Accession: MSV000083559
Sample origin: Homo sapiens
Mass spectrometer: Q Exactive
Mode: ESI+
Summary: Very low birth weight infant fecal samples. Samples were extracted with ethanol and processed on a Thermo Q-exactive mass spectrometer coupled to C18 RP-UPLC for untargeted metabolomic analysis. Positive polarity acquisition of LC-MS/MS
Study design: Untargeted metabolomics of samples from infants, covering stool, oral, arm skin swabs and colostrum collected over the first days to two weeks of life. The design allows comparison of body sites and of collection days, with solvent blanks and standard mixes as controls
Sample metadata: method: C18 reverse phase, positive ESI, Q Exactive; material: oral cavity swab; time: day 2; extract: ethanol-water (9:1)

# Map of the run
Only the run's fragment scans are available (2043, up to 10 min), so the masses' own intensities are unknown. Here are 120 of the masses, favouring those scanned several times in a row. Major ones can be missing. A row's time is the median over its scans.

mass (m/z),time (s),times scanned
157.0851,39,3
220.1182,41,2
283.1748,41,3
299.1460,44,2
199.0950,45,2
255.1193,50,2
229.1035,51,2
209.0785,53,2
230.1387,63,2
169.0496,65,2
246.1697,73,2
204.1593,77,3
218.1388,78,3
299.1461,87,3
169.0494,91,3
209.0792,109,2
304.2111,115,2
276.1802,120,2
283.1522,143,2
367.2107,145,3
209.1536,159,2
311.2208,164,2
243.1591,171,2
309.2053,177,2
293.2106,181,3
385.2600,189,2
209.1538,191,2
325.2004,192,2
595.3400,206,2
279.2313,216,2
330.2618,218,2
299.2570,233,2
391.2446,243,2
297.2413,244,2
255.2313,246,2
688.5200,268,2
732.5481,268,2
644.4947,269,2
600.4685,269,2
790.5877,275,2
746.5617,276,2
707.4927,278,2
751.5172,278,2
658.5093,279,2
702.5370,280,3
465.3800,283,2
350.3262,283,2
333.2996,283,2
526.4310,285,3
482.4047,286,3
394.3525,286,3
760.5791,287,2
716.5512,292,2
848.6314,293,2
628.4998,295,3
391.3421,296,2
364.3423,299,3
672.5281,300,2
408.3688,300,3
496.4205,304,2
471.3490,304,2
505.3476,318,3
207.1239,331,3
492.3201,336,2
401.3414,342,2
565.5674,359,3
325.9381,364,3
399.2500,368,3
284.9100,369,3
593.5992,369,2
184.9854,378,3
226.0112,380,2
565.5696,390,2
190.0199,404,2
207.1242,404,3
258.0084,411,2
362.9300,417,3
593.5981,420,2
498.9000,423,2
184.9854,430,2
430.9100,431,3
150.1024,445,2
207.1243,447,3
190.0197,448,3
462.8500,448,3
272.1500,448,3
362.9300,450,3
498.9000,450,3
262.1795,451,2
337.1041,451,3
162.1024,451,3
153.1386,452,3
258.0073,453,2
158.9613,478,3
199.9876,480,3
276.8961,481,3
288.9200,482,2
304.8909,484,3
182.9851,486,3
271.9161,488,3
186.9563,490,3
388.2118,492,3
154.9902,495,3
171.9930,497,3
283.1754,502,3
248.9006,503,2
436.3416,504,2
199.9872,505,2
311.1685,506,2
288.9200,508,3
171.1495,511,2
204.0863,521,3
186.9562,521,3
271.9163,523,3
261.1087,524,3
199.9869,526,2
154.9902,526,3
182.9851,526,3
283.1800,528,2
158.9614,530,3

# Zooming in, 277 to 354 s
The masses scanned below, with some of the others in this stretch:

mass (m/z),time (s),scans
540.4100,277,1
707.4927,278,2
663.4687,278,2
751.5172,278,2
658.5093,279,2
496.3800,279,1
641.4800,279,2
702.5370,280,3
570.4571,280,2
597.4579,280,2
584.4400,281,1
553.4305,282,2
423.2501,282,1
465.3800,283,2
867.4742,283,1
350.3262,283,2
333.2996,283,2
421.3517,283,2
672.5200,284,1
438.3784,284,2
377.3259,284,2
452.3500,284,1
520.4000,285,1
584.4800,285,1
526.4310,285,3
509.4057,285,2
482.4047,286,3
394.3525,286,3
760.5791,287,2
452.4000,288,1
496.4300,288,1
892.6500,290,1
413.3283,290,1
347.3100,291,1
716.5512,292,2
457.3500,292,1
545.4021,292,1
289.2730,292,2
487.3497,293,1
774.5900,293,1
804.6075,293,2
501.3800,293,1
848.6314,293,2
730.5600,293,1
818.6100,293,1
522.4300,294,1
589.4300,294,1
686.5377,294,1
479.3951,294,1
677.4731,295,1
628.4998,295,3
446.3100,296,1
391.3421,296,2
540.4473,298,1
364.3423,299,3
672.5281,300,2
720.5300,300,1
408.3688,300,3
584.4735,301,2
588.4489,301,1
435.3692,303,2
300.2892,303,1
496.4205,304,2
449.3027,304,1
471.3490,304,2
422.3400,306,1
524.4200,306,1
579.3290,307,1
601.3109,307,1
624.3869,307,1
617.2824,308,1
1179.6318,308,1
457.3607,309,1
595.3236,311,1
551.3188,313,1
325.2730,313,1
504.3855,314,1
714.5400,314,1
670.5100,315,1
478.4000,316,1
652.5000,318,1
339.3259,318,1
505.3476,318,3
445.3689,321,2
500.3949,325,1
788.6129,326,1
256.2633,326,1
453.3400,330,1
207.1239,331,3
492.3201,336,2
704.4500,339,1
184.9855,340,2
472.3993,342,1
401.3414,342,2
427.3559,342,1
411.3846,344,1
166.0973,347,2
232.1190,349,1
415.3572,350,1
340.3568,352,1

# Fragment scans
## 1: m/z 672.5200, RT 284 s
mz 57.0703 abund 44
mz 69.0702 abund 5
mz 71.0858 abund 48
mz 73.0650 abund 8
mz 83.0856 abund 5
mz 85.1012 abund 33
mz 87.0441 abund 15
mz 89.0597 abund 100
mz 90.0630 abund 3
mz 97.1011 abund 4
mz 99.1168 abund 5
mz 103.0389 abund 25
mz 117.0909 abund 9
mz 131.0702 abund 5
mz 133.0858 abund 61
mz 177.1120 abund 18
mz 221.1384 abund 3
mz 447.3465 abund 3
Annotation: Ion C34H74NO11+, likely [M+NH4]+ of C34H70O11; structure open. Likely class: Organooxygen compounds. A better scan would help confirm this.
Ranked candidates for C34H70O11 [M+NH4]+: CCCCOC(C)COC(C)COC(C)COC(C)COC(C)COC(C)COC(C)COC(C)COC(C)COC(C)CO 0.15; CCCCOCC(C)OCC(C)OCC(C)OCC(C)OCC(C)OCC(C)OCC(C)OCC(C)OCC(C)OCC(C)O (in silico) 0.13; none of these 0.72

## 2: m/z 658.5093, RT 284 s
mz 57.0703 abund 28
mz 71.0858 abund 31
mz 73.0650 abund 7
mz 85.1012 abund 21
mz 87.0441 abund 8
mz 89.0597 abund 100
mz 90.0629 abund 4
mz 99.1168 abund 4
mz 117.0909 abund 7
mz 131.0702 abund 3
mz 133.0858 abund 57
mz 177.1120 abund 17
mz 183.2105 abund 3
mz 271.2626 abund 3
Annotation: Fragment formulas: 133.0858 C6H13O3+, 89.0597 C4H9O2+, 71.0858 C5H11+. [M+NH4]+ of C33H68O11; a weak lead is C13-Alcohol-10-ethoxylate, CCCCCCCCCCCCCOCCOCCOCCOCCOCCOCCOCCOCCOCCOCCO or something close to it. Likely class: Organooxygen compounds.
Ranked candidates for C33H68O11 [M+NH4]+: C13-Alcohol-10-ethoxylate, CCCCCCCCCCCCCOCCOCCOCCOCCOCCOCCOCCOCCOCCOCCO 0.38; CC(C)CCCCCCCCCCOCCOCCOCCOCCOCCOCCOCCOCCOCCOCCO 0.04; none of these 0.58

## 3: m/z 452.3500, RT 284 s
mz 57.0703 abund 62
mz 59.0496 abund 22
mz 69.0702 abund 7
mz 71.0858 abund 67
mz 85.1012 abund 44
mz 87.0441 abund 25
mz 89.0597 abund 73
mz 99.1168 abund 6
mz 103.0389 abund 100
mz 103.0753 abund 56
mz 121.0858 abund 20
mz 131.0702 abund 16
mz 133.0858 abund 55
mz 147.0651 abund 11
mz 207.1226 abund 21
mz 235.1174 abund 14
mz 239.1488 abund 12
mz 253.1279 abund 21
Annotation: Small ions: 103.0389 C4H7O3+, 89.0597 C4H9O2+, 85.1012 C6H13+, 71.0858 C5H11+, 57.0703 C4H9+. Commonly read as 89.0597 (polyethylene glycol unit), though other structures fit. Formula candidates: C23H51NO5P+, score 0.10.

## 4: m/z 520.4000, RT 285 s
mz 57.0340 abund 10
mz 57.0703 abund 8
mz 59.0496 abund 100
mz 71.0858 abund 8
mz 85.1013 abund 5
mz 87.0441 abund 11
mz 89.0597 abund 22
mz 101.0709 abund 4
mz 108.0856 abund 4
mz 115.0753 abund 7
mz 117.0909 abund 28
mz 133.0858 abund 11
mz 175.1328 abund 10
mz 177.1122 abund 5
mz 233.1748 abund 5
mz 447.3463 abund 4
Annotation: Small ions: 89.0597 C4H9O2+, 87.0441 C4H7O2+, 59.0496 C3H7O+, 57.0703 C4H9+, 57.0340 C3H5O+. Commonly read as 89.0597 (polyethylene glycol unit), though other structures fit.

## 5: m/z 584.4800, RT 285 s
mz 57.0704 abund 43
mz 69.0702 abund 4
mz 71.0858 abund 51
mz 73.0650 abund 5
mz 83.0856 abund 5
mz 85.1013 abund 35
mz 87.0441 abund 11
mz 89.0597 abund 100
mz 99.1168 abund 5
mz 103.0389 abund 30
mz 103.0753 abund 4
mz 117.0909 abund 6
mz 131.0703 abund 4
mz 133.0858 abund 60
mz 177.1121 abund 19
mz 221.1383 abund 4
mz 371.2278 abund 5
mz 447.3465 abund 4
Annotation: Small ions: 103.0389 C4H7O3+, 89.0597 C4H9O2+, 85.1013 C6H13+, 71.0858 C5H11+, 57.0704 C4H9+. Commonly read as 89.0597 (polyethylene glycol unit), though other structures fit.

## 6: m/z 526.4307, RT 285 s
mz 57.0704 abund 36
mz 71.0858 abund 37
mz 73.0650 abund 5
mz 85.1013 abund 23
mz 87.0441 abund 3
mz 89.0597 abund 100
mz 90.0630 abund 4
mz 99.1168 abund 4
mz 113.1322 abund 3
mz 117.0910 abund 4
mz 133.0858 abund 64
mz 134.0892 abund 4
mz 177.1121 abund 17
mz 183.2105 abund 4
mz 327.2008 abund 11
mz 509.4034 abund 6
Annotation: Fragment formulas: 327.2008 C14H31O8+, 85.1013 C6H13+, 71.0858 C5H11+, 57.0704 C4H9+. [M+NH4]+ of C27H56O8; a weak lead is CCCCCCCCCCCCCOCCOCCOCCOCCOCCOCCOCCO or something close to it. Likely class: Organooxygen compounds.

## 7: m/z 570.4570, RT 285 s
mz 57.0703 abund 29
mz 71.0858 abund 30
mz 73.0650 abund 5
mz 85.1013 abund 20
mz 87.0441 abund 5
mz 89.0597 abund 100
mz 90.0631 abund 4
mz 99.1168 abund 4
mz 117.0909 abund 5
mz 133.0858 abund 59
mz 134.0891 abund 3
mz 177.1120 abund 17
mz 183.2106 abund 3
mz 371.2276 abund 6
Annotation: Fragment formulas: 133.0858 C6H13O3+, 89.0597 C4H9O2+. [M+NH4]+ of C29H60O9; a weak lead is CCCCCCCCCCCCCOCCOCCOCCOCCOCCOCCOCCOCCO or something close to it.
Ranked candidates for C29H60O9 [M+NH4]+: CCCCCCCCCCCCCOCCOCCOCCOCCOCCOCCOCCOCCO 0.41; CC(C)CCCCCCCCCCOCCOCCOCCOCCOCCOCCOCCOCCO 0.10; none of these 0.49

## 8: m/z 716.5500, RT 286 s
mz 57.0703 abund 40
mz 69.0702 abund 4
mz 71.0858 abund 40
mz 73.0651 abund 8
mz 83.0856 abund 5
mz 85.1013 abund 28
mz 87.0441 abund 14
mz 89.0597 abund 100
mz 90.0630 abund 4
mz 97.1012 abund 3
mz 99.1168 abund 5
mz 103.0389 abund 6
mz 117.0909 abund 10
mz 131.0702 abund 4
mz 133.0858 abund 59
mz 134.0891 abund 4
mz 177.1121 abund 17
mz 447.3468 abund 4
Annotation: Fragments: 177.1121 C8H17O4+, 133.0858 C6H13O3+, 89.0597 C4H9O2+, 85.1013 C6H13+, 71.0858 C5H11+, 57.0703 C4H9+. [M+NH4]+ of C36H74O12; a weak lead is CCCCCCCCCCCCCCOCCOCCOCCOCCOCCOCCOCCOCCOCCOCCOCCO or something close to it. Likely class: Organooxygen compounds.

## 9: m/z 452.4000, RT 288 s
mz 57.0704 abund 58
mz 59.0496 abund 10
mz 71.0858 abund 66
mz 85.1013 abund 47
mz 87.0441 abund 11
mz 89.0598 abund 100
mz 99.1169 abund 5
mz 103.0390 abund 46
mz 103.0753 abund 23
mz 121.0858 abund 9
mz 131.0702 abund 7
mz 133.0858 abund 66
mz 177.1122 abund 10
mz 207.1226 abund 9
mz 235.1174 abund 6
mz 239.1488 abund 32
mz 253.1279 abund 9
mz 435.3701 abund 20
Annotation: Small ions: 103.0390 C4H7O3+, 89.0598 C4H9O2+, 85.1013 C6H13+, 71.0858 C5H11+, 57.0704 C4H9+. Commonly read as 89.0598 (polyethylene glycol unit), though other structures fit.

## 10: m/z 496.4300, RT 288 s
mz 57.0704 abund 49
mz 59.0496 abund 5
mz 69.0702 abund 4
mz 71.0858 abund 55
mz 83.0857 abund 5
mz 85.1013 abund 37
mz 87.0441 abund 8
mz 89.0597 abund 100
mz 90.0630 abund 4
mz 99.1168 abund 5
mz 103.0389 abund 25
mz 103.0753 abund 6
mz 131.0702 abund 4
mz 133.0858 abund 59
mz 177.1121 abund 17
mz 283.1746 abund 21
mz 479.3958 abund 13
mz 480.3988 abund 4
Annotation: Small ions: 103.0389 C4H7O3+, 89.0597 C4H9O2+, 85.1013 C6H13+, 71.0858 C5H11+, 57.0704 C4H9+. Commonly read as 89.0597 (polyethylene glycol unit), though other structures fit.

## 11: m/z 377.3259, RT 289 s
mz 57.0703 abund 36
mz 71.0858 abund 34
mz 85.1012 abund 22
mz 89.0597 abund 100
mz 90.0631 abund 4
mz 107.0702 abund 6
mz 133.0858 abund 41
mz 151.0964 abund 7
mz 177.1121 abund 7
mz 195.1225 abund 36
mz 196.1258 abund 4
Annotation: Assigned ions: 195.1225 C8H19O5+, 57.0703 C4H9+. [M+H]+ of C21H44O5; a weak lead is 2-[2-[2-(2-tridecoxyethoxy)ethoxy]ethoxy]ethanol, CCCCCCCCCCCCCOCCOCCOCCOCCO or something close to it. Likely class: Organooxygen compounds.

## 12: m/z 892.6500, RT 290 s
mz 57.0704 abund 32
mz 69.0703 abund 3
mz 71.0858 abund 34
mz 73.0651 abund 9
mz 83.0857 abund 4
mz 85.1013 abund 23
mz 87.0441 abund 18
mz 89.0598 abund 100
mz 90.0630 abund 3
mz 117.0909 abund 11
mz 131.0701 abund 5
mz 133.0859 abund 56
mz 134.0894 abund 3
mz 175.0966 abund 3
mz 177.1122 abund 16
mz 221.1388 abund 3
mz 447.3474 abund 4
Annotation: Ion C44H94NO16+, likely [M+NH4]+ of C44H90O16; structure open. A better scan would help confirm this.
Ranked candidates for C44H90O16 [M+NH4]+: CCCCCCCCCCCCCCOCCOCCOCCOCCOCCOCCOCCOCCOCCOCCOCCOCCOCCOCCOCCO 0.39; none of these 0.61

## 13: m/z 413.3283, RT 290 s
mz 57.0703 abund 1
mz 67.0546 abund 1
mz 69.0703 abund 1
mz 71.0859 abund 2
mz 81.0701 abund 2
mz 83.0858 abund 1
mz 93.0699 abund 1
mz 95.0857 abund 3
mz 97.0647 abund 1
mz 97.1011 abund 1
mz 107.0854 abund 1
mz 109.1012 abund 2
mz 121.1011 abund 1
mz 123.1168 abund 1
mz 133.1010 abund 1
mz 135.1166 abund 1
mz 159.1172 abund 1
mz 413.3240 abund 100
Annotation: Ion formula C24H45O5+; adduct and structure open. A better scan would help confirm this.

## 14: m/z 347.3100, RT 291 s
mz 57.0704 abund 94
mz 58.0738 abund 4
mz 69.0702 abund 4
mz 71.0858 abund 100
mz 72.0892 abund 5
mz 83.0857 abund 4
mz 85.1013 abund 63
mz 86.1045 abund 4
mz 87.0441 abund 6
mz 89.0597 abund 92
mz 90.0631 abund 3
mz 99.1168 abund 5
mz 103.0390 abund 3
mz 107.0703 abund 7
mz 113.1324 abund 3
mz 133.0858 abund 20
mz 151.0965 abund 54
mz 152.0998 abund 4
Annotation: Small ions: 107.0703 C4H11O3+, 89.0597 C4H9O2+, 85.1013 C6H13+, 71.0858 C5H11+, 57.0704 C4H9+. Commonly read as 89.0597 (polyethylene glycol unit), though other structures fit.

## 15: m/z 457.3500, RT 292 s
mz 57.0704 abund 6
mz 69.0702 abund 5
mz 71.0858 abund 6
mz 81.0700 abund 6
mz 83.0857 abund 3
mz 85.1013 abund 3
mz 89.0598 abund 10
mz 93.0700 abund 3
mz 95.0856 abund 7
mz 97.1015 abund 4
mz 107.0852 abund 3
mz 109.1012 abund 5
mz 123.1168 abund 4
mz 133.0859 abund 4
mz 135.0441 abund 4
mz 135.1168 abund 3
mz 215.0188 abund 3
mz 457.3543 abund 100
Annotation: Small ions: 95.0856 C7H11+, 89.0598 C4H9O2+, 81.0700 C6H9+, 71.0858 C5H11+, 57.0704 C4H9+. Commonly read as 89.0598 (polyethylene glycol unit), though other structures fit. Formula candidates: C26H49O6+, score 0.23.

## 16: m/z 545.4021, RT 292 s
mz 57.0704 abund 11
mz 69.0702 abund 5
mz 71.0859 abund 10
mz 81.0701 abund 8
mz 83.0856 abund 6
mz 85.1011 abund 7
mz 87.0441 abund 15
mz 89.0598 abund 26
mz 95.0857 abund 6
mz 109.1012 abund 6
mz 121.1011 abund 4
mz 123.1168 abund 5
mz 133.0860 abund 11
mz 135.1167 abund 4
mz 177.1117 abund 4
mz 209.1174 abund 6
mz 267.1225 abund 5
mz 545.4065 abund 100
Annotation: Small ions: 89.0598 C4H9O2+, 87.0441 C4H7O2+, 81.0701 C6H9+, 71.0859 C5H11+, 57.0704 C4H9+. Commonly read as 89.0598 (polyethylene glycol unit), though other structures fit. Formula candidates: C30H57O8+, score 0.30.

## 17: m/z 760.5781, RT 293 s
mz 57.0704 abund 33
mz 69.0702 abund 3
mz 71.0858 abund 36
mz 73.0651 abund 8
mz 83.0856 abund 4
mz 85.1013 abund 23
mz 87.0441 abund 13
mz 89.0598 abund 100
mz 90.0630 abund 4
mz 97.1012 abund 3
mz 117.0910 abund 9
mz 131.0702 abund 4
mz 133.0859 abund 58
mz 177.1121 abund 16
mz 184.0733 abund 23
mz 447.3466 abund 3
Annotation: Peaks explained: 133.0859 C6H13O3+, 89.0598 C4H9O2+, 71.0858 C5H11+, 57.0704 C4H9+. [M+NH4]+ of C38H78O13; a weak lead is CCCCCCCCCCCCCCOCCOCCOCCOCCOCCOCCOCCOCCOCCOCCOCCOCCO or something close to it. Likely class: Organooxygen compounds.

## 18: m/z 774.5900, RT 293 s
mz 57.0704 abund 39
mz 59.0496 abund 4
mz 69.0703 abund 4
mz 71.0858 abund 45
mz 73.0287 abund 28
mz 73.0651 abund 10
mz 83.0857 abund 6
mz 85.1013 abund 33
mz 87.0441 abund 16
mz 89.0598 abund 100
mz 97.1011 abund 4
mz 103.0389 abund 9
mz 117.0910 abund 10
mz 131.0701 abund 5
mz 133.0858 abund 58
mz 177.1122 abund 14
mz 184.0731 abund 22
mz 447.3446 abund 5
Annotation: Assigned product ions: 133.0858 C6H13O3+, 89.0598 C4H9O2+, 71.0858 C5H11+. Ion C39H84NO13+, likely [M+NH4]+ of C39H80O13; structure open.
Ranked candidates for C39H80O13 [M+NH4]+: CCCCCCCCCCCCCCCOCCOCCOCCOCCOCCOCCOCCOCCOCCOCCOCCOCCO 0.08; CCCCCCCCCCCCCOCC(C)OCC(C)OCCOCCOCCOCCOCCOCCOCCOCCOCCOCCO (in silico) 0.03; CCCCCCCCCCCCOCC(C)OCC(C)OCC(C)OCCOCCOCCOCCOCCOCCOCCOCCOCCO (in silico) 0.03; none of these 0.86

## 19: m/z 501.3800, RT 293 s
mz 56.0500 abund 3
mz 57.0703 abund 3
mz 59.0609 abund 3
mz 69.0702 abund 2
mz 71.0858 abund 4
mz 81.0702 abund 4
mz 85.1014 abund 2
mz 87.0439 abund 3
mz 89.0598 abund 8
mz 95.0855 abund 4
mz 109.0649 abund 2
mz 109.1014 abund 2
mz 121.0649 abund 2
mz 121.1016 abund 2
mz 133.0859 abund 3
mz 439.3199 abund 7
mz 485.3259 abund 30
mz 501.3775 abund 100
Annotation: Ion formula probably C28H53O7+. A better scan would help confirm this.

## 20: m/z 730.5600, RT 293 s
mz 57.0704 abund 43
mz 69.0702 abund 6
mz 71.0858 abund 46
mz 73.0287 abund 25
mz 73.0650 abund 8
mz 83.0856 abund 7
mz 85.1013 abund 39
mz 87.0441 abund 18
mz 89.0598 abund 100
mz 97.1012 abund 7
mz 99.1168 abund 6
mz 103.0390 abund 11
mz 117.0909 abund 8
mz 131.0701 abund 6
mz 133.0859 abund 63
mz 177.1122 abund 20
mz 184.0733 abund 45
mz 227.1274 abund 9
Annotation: Small ions: 89.0598 C4H9O2+, 85.1013 C6H13+, 73.0287 C3H5O2+, 71.0858 C5H11+, 57.0704 C4H9+. Commonly read as 89.0598 (polyethylene glycol unit), though other structures fit.

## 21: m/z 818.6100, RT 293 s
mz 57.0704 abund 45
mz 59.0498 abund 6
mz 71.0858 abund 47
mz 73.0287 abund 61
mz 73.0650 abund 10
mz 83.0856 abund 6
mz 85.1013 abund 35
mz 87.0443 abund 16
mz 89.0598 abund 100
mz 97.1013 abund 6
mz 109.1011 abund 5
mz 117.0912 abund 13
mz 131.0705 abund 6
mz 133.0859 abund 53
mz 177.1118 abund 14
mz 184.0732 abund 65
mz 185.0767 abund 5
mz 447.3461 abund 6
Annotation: Assigned product ions: 184.0732 C5H15NO4P+, 73.0287 C3H5O2+, 71.0858 C5H11+. [M+H]+ of PC O-40:7, C48H84NO7P (rule-based lipid annotation).

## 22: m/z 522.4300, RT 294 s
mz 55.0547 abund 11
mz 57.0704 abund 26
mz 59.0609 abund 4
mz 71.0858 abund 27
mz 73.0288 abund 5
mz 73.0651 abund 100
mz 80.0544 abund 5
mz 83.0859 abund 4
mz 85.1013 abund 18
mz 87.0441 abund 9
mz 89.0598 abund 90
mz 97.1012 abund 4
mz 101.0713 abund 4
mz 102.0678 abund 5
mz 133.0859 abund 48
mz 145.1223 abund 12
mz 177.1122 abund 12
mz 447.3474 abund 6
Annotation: Small ions: 89.0598 C4H9O2+, 85.1013 C6H13+, 71.0858 C5H11+, 57.0704 C4H9+, 55.0547 C4H7+. Commonly read as 89.0598 (polyethylene glycol unit), though other structures fit.

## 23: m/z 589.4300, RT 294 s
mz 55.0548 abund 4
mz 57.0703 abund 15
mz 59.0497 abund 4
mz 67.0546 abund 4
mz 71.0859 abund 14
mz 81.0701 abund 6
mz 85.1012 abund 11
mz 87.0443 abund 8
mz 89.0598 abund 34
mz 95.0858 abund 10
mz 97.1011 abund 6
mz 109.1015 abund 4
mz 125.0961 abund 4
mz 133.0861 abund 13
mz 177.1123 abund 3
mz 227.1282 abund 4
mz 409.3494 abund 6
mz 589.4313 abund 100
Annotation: Small ions: 95.0858 C7H11+, 89.0598 C4H9O2+, 85.1012 C6H13+, 71.0859 C5H11+, 57.0703 C4H9+. Commonly read as 89.0598 (polyethylene glycol unit), though other structures fit. Formula candidates: C32H61O9+, score 0.48.

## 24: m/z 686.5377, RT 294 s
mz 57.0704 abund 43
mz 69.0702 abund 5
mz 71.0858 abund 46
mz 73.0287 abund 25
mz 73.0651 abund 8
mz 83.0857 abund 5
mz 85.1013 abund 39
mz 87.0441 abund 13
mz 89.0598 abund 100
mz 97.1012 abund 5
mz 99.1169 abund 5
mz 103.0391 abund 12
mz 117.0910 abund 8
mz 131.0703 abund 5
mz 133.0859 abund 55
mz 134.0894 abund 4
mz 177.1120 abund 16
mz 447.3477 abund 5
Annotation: Assigned product ions: 133.0859 C6H13O3+, 89.0598 C4H9O2+, 71.0858 C5H11+. [M+NH4]+ of C35H72O11; a weak lead is CCCCCCCCCCCCCCCOCCOCCOCCOCCOCCOCCOCCOCCOCCOCCO or something close to it.
Ranked candidates for C35H72O11 [M+NH4]+: CCCCCCCCCCCCCCCOCCOCCOCCOCCOCCOCCOCCOCCOCCOCCO 0.40; none of these 0.60

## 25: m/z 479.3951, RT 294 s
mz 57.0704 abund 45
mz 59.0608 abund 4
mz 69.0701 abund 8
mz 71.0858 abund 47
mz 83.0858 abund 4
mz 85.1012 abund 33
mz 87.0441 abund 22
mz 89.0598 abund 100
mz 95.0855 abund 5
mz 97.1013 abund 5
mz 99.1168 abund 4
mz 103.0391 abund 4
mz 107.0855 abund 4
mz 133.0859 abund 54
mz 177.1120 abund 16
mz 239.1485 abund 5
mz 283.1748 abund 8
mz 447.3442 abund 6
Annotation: Fragments: 71.0858 C5H11+, 57.0704 C4H9+. [M+H]+ of C26H54O7; a weak lead is 3,6,9,12,15,18-Hexaoxadotriacontan-1-ol, CCCCCCCCCCCCCCOCCOCCOCCOCCOCCOCCO or something close to it. Likely class: Organooxygen compounds.

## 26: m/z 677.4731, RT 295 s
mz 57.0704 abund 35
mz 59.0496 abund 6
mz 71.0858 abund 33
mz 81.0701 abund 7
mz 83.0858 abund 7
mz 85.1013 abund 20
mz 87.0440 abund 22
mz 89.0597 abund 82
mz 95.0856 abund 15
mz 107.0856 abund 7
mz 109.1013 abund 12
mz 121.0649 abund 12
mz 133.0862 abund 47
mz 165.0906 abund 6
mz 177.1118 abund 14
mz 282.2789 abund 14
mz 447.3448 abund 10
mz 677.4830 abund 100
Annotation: Small ions: 89.0597 C4H9O2+, 87.0440 C4H7O2+, 85.1013 C6H13+, 71.0858 C5H11+, 57.0704 C4H9+. Commonly read as 89.0597 (polyethylene glycol unit), though other structures fit. Formula candidates: C38H65N2O8+, score 0.09.

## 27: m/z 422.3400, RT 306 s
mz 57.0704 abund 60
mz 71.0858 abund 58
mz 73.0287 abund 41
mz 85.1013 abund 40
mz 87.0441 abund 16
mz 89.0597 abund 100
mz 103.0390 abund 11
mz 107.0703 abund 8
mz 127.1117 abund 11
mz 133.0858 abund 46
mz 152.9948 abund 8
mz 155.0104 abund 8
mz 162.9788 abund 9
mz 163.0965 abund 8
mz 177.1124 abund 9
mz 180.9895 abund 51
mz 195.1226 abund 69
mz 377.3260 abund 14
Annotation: Small ions: 89.0597 C4H9O2+, 85.1013 C6H13+, 73.0287 C3H5O2+, 71.0858 C5H11+, 57.0704 C4H9+. Commonly read as 89.0597 (polyethylene glycol unit), though other structures fit.

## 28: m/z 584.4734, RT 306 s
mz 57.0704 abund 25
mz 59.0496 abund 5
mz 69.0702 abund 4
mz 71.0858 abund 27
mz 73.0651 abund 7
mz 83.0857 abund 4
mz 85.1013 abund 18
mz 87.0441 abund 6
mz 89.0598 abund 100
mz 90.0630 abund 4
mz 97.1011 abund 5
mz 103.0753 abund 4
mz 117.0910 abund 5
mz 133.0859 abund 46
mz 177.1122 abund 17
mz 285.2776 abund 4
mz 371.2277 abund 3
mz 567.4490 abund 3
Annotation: Fragments: 133.0859 C6H13O3+, 89.0598 C4H9O2+, 71.0858 C5H11+. [M+NH4]+ of C30H62O9; a weak lead is CCCCCCCCCCCCCCOCCOCCOCCOCCOCCOCCOCCOCCO or something close to it. Likely class: Organooxygen compounds.

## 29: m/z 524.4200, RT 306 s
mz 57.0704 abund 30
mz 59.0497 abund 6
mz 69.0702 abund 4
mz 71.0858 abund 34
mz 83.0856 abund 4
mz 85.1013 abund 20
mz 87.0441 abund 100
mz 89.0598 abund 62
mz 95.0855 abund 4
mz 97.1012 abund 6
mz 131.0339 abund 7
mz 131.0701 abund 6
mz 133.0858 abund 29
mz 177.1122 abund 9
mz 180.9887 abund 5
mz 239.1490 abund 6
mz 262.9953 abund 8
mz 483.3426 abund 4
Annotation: Small ions: 89.0598 C4H9O2+, 87.0441 C4H7O2+, 85.1013 C6H13+, 71.0858 C5H11+, 57.0704 C4H9+. Commonly read as 89.0598 (polyethylene glycol unit), though other structures fit.

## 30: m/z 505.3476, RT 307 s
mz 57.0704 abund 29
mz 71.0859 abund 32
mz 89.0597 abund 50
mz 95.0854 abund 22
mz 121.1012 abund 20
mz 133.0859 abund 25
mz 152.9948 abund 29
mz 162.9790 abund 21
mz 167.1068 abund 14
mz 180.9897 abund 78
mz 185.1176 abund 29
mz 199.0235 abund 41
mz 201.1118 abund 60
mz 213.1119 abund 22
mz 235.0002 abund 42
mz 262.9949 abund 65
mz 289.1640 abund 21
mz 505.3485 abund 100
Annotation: Assigned ions: 201.1118 C10H17O4+, 71.0859 C5H11+. Ion C28H50NaO6+, likely [M+Na]+ of C28H50O6; structure open.

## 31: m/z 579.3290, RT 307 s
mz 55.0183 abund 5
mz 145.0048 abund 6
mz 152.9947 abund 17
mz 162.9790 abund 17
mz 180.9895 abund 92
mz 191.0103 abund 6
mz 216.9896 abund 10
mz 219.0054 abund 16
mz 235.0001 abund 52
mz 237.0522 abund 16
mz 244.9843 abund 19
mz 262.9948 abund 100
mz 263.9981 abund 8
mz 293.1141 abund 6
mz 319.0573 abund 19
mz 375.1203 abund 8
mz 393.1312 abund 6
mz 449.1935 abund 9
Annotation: Assigned product ions: 262.9948 C8H8O8P+, 235.0001 C7H8O7P+, 180.9895 C4H6O6P+. Ion formula probably C28H52O10P+.

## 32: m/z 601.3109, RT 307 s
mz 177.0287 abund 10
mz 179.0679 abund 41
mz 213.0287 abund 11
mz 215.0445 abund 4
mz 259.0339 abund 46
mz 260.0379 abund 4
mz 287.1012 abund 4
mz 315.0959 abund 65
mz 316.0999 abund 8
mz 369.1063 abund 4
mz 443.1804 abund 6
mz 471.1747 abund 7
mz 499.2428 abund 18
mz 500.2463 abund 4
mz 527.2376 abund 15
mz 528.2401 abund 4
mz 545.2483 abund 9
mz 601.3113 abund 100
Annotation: Losses from the precursor: C4H8 to 545.2483. Peaks explained: 527.2376 C24H41NaO9P+, 315.0959 C12H21NaO6P+, 259.0339 C8H13NaO6P+, 179.0679 C8H12NaO3+. Ion C28H51NaO10P+, likely [M+Na]+ of C28H51O10P; structure open.

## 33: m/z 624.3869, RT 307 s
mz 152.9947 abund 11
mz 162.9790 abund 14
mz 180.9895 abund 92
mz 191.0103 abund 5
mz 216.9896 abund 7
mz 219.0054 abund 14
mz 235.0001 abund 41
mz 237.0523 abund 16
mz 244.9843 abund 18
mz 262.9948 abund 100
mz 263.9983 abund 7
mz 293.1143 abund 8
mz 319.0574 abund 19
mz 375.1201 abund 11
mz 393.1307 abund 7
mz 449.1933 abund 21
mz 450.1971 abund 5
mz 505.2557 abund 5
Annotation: Peaks explained: 319.0574 C12H16O8P+, 262.9948 C8H8O8P+, 244.9843 C8H6O7P+, 237.0523 C8H14O6P+, 235.0001 C7H8O7P+, 180.9895 C4H6O6P+. Ion formula probably C30H59NO10P+.

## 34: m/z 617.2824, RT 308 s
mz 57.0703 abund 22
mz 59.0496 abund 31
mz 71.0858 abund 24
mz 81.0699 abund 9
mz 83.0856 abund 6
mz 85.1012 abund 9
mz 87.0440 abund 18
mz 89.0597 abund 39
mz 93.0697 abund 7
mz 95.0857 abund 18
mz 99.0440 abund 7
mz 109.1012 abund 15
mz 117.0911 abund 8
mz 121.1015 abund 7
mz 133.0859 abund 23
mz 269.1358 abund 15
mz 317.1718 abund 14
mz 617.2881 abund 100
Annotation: Appears at about the same time as scan 32, and together they fit one molecule, C28H51O10P, as [M+Na]+ there and [M+K]+ here. The ion is then C28H51KO10P+.

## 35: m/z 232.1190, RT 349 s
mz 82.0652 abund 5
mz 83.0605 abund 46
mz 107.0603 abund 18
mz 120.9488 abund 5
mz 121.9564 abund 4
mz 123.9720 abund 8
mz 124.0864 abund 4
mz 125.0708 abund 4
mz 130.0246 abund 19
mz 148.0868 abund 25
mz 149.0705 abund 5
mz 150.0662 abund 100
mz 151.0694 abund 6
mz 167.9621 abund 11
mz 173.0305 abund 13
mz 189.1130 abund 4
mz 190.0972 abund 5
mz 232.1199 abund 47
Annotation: Fragment formulas: 150.0662 C7H8N3O+, 83.0605 C4H7N2+. Ion C11H14N5O+, likely [M+H]+ of C11H13N5O; structure open.

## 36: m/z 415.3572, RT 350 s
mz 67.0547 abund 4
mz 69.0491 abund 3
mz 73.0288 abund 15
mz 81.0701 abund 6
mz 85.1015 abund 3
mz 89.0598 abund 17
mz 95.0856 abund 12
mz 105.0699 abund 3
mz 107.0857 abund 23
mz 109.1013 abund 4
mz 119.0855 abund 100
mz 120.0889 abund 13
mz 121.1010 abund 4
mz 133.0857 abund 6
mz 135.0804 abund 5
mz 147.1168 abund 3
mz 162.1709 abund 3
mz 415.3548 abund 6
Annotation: Peaks explained: 135.0804 C9H11O+, 119.0855 C9H11+, 107.0857 C8H11+, 95.0856 C7H11+, 81.0701 C6H9+, 73.0288 C3H5O2+. Ion formula probably C28H47O2+.

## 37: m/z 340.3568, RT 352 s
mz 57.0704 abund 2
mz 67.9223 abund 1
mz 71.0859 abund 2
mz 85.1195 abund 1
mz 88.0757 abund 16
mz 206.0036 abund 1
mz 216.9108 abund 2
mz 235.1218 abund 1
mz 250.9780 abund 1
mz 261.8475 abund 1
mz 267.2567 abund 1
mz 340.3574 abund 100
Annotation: [M+H]+ of C22H45NO; a weak lead is 4-octadecylmorpholine, CCCCCCCCCCCCCCCCCCN1CCOCC1 or something close to it. A better scan would help confirm this.

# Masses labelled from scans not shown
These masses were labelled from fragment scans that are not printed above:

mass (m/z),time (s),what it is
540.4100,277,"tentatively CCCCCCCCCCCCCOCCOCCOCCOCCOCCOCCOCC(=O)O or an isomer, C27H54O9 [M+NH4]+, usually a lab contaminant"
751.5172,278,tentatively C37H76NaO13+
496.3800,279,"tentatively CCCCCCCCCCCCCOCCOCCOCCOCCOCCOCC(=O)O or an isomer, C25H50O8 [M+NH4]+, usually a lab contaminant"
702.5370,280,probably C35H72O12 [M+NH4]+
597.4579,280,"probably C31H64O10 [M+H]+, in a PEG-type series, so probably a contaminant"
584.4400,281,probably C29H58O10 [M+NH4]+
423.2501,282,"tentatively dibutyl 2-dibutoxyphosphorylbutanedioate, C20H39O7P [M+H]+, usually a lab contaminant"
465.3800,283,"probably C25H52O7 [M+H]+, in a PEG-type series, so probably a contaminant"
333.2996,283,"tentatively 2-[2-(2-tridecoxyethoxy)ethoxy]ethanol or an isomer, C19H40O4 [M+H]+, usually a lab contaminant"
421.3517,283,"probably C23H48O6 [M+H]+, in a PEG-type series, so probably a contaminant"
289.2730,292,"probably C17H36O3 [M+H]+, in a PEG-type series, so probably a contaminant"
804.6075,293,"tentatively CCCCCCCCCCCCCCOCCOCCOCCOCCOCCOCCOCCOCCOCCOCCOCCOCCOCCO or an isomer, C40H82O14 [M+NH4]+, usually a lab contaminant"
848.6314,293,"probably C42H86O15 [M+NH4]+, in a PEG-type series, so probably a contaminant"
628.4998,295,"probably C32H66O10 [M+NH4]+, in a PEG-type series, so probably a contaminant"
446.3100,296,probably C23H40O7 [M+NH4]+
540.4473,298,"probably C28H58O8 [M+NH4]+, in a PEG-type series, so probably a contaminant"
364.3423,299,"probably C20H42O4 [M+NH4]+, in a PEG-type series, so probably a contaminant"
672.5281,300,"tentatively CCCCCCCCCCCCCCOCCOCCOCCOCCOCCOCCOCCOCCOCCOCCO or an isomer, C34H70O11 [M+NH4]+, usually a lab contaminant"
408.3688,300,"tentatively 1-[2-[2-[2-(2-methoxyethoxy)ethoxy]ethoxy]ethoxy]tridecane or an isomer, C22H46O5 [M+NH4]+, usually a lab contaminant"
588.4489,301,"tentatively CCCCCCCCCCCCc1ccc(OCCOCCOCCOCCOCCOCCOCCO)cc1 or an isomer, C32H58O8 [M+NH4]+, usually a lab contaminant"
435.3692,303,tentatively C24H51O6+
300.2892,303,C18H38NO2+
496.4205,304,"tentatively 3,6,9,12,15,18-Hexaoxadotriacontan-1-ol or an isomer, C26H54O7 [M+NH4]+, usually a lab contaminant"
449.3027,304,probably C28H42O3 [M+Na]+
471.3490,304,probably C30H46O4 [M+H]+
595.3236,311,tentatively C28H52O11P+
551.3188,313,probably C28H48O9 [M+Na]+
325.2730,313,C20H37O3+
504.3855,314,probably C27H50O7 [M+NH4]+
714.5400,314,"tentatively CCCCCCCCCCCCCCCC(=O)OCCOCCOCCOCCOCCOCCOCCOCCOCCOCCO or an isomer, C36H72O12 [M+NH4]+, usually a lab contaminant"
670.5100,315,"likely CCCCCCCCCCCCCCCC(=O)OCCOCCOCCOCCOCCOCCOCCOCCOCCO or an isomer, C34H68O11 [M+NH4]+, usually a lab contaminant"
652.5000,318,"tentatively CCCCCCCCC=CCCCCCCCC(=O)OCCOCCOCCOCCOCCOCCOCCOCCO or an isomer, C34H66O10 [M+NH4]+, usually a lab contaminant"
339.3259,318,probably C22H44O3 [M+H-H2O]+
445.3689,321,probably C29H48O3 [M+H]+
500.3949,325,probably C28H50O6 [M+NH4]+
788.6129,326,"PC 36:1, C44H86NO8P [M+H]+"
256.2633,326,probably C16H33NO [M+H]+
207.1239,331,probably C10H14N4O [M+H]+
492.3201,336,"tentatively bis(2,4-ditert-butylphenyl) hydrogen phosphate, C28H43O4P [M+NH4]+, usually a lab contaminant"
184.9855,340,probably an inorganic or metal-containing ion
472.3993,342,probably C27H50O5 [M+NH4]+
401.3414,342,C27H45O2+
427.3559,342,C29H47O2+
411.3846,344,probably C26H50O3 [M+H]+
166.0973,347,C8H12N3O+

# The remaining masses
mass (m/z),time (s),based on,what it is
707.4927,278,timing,probably [M+Na]+ of the molecule that gives 702.5370 (C35H72O12)
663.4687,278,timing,"probably [M+Na]+ of the molecule that gives 658.5093 (tentatively C13-Alcohol-10-ethoxylate or an isomer), usually a lab contaminant"
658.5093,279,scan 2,"tentatively C13-Alcohol-10-ethoxylate or an isomer, C33H68O11 [M+NH4]+, usually a lab contaminant"
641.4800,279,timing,"probably [M+H]+ of the molecule that gives 658.5093 (tentatively C13-Alcohol-10-ethoxylate or an isomer), usually a lab contaminant"
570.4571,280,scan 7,"tentatively CCCCCCCCCCCCCOCCOCCOCCOCCOCCOCCOCCOCCO or an isomer, C29H60O9 [M+NH4]+, usually a lab contaminant"
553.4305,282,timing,"probably [M+H]+ of the molecule that gives 570.4571 (tentatively CCCCCCCCCCCCCOCCOCCOCCOCCOCCOCCOCCOCCO or an isomer), usually a lab contaminant"
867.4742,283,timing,"probably [2M+Na]+ of the molecule that gives 423.2501 (tentatively dibutyl 2-dibutoxyphosphorylbutanedioate), usually a lab contaminant"
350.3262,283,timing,"probably [M+NH4]+ of the molecule that gives 333.2996 (tentatively 2-[2-(2-tridecoxyethoxy)ethoxy]ethanol or an isomer), usually a lab contaminant"
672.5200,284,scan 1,"probably C34H70O11 [M+NH4]+, in a PEG-type series, so probably a contaminant"
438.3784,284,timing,"probably [M+NH4]+ of the molecule that gives 421.3517 (C23H48O6), in a PEG-type series, so probably a contaminant"
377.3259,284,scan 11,"tentatively 2-[2-[2-(2-tridecoxyethoxy)ethoxy]ethoxy]ethanol or an isomer, C21H44O5 [M+H]+, usually a lab contaminant"
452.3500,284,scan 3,unknown
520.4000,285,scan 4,unknown
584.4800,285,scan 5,unknown
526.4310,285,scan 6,"tentatively CCCCCCCCCCCCCOCCOCCOCCOCCOCCOCCOCCO or an isomer, C27H56O8 [M+NH4]+, usually a lab contaminant"
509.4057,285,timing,"probably [M+H]+ of the molecule that gives 526.4310 (tentatively CCCCCCCCCCCCCOCCOCCOCCOCCOCCOCCOCCO or an isomer), usually a lab contaminant"
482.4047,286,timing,"probably [M+NH4]+ of the molecule that gives 465.3800 (C25H52O7), in a PEG-type series, so probably a contaminant"
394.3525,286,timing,"probably [M+NH4]+ of the molecule that gives 377.3259 (C21H44O5), usually a lab contaminant"
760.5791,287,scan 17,"tentatively CCCCCCCCCCCCCCOCCOCCOCCOCCOCCOCCOCCOCCOCCOCCOCCOCCO or an isomer, C38H78O13 [M+NH4]+, usually a lab contaminant"
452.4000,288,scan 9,unknown
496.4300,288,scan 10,unknown
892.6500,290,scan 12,probably C44H90O16 [M+NH4]+
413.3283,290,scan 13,probably C24H45O5+
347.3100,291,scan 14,unknown
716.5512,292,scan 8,"tentatively CCCCCCCCCCCCCCOCCOCCOCCOCCOCCOCCOCCOCCOCCOCCOCCO or an isomer, C36H74O12 [M+NH4]+, usually a lab contaminant"
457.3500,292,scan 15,unknown
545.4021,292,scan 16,unknown
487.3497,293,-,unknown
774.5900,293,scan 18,probably C39H80O13 [M+NH4]+
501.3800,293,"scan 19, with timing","tentatively C28H53O7+, though it may just be [M+Na]+ of the molecule that gives 479.3951 (tentatively 3,6,9,12,15,18-Hexaoxadotriacontan-1-ol or an isomer), usually a lab contaminant"
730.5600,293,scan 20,unknown
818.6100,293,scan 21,"PC O-40:7, C48H84NO7P [M+H]+"
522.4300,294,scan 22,unknown
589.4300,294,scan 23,unknown
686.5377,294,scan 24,"tentatively CCCCCCCCCCCCCCCOCCOCCOCCOCCOCCOCCOCCOCCOCCOCCO or an isomer, C35H72O11 [M+NH4]+, usually a lab contaminant"
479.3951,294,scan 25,"tentatively 3,6,9,12,15,18-Hexaoxadotriacontan-1-ol or an isomer, C26H54O7 [M+H]+, usually a lab contaminant"
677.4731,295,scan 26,unknown
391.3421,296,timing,"probably [M+H]+ of the molecule that gives 408.3688 (C22H46O5), usually a lab contaminant"
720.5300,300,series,"probably an ethoxylated polymer, one of a series with steps of C2H4O"
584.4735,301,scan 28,"tentatively CCCCCCCCCCCCCCOCCOCCOCCOCCOCCOCCOCCOCCO or an isomer, C30H62O9 [M+NH4]+, usually a lab contaminant"
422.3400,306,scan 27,unknown
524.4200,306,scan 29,unknown
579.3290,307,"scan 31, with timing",probably [M+H]+ of the molecule that gives 601.3109 (C28H51O10P)
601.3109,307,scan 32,probably C28H51O10P [M+Na]+
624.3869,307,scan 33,tentatively C30H59NO10P+
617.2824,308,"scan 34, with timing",probably [M+K]+ of the molecule that gives 601.3109 (C28H51O10P)
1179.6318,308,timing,probably [2M+Na]+ of the molecule that gives 601.3109 (C28H51O10P)
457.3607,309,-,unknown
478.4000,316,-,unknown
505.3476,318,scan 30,probably C28H50O6 [M+Na]+
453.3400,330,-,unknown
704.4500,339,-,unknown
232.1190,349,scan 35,probably C11H13N5O [M+H]+
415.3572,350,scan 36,tentatively C28H47O2+
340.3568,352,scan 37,"tentatively 4-octadecylmorpholine or an isomer, C22H45NO [M+H]+, usually a lab contaminant"

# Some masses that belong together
- At 279 s, 3 masses probably come from one molecule, tentatively C13-Alcohol-10-ethoxylate or an isomer (C33H68O11), usually a lab contaminant: 658.5093 [M+NH4]+, 641.4800 [M+H]+ and 663.4687 [M+Na]+.
- At 280 s, 2 masses probably come from one molecule, C35H72O12: 702.5370 [M+NH4]+ and 707.4927 [M+Na]+.
- At 280 s, 2 masses probably come from one molecule, tentatively CCCCCCCCCCCCCOCCOCCOCCOCCOCCOCCOCCOCCO or an isomer (C29H60O9), usually a lab contaminant: 570.4571 [M+NH4]+ and 553.4305 [M+H]+.
- At 282 s, 2 masses probably come from one molecule, tentatively dibutyl 2-dibutoxyphosphorylbutanedioate (C20H39O7P), usually a lab contaminant: 423.2501 [M+H]+ and 867.4742 [2M+Na]+.
- At 283 s, 2 masses probably come from one molecule, C25H52O7, in a PEG-type series, so probably a contaminant: 465.3800 [M+H]+ and 482.4047 [M+NH4]+.
- At 283 s, 2 masses probably come from one molecule, tentatively 2-[2-(2-tridecoxyethoxy)ethoxy]ethanol or an isomer (C19H40O4), usually a lab contaminant: 333.2996 [M+H]+ and 350.3262 [M+NH4]+.
- At 283 s, 2 masses probably come from one molecule, C23H48O6, in a PEG-type series, so probably a contaminant: 421.3517 [M+H]+ and 438.3784 [M+NH4]+.
- At 284 s, 2 masses probably come from one molecule, tentatively 2-[2-[2-(2-tridecoxyethoxy)ethoxy]ethoxy]ethanol or an isomer (C21H44O5), usually a lab contaminant: 377.3259 [M+H]+ and 394.3525 [M+NH4]+.
- At 285 s, 2 masses probably come from one molecule, tentatively CCCCCCCCCCCCCOCCOCCOCCOCCOCCOCCOCCO or an isomer (C27H56O8), usually a lab contaminant: 526.4310 [M+NH4]+ and 509.4057 [M+H]+.
- At 300 s, 2 masses probably come from one molecule, tentatively 1-[2-[2-[2-(2-methoxyethoxy)ethoxy]ethoxy]ethoxy]tridecane or an isomer (C22H46O5), usually a lab contaminant: 408.3688 [M+NH4]+ and 391.3421 [M+H]+.
- At 307 s, 4 masses probably come from one molecule, C28H51O10P: 601.3109 [M+Na]+, 579.3290 [M+H]+, 617.2824 [M+K]+ and 1179.6318 [2M+Na]+.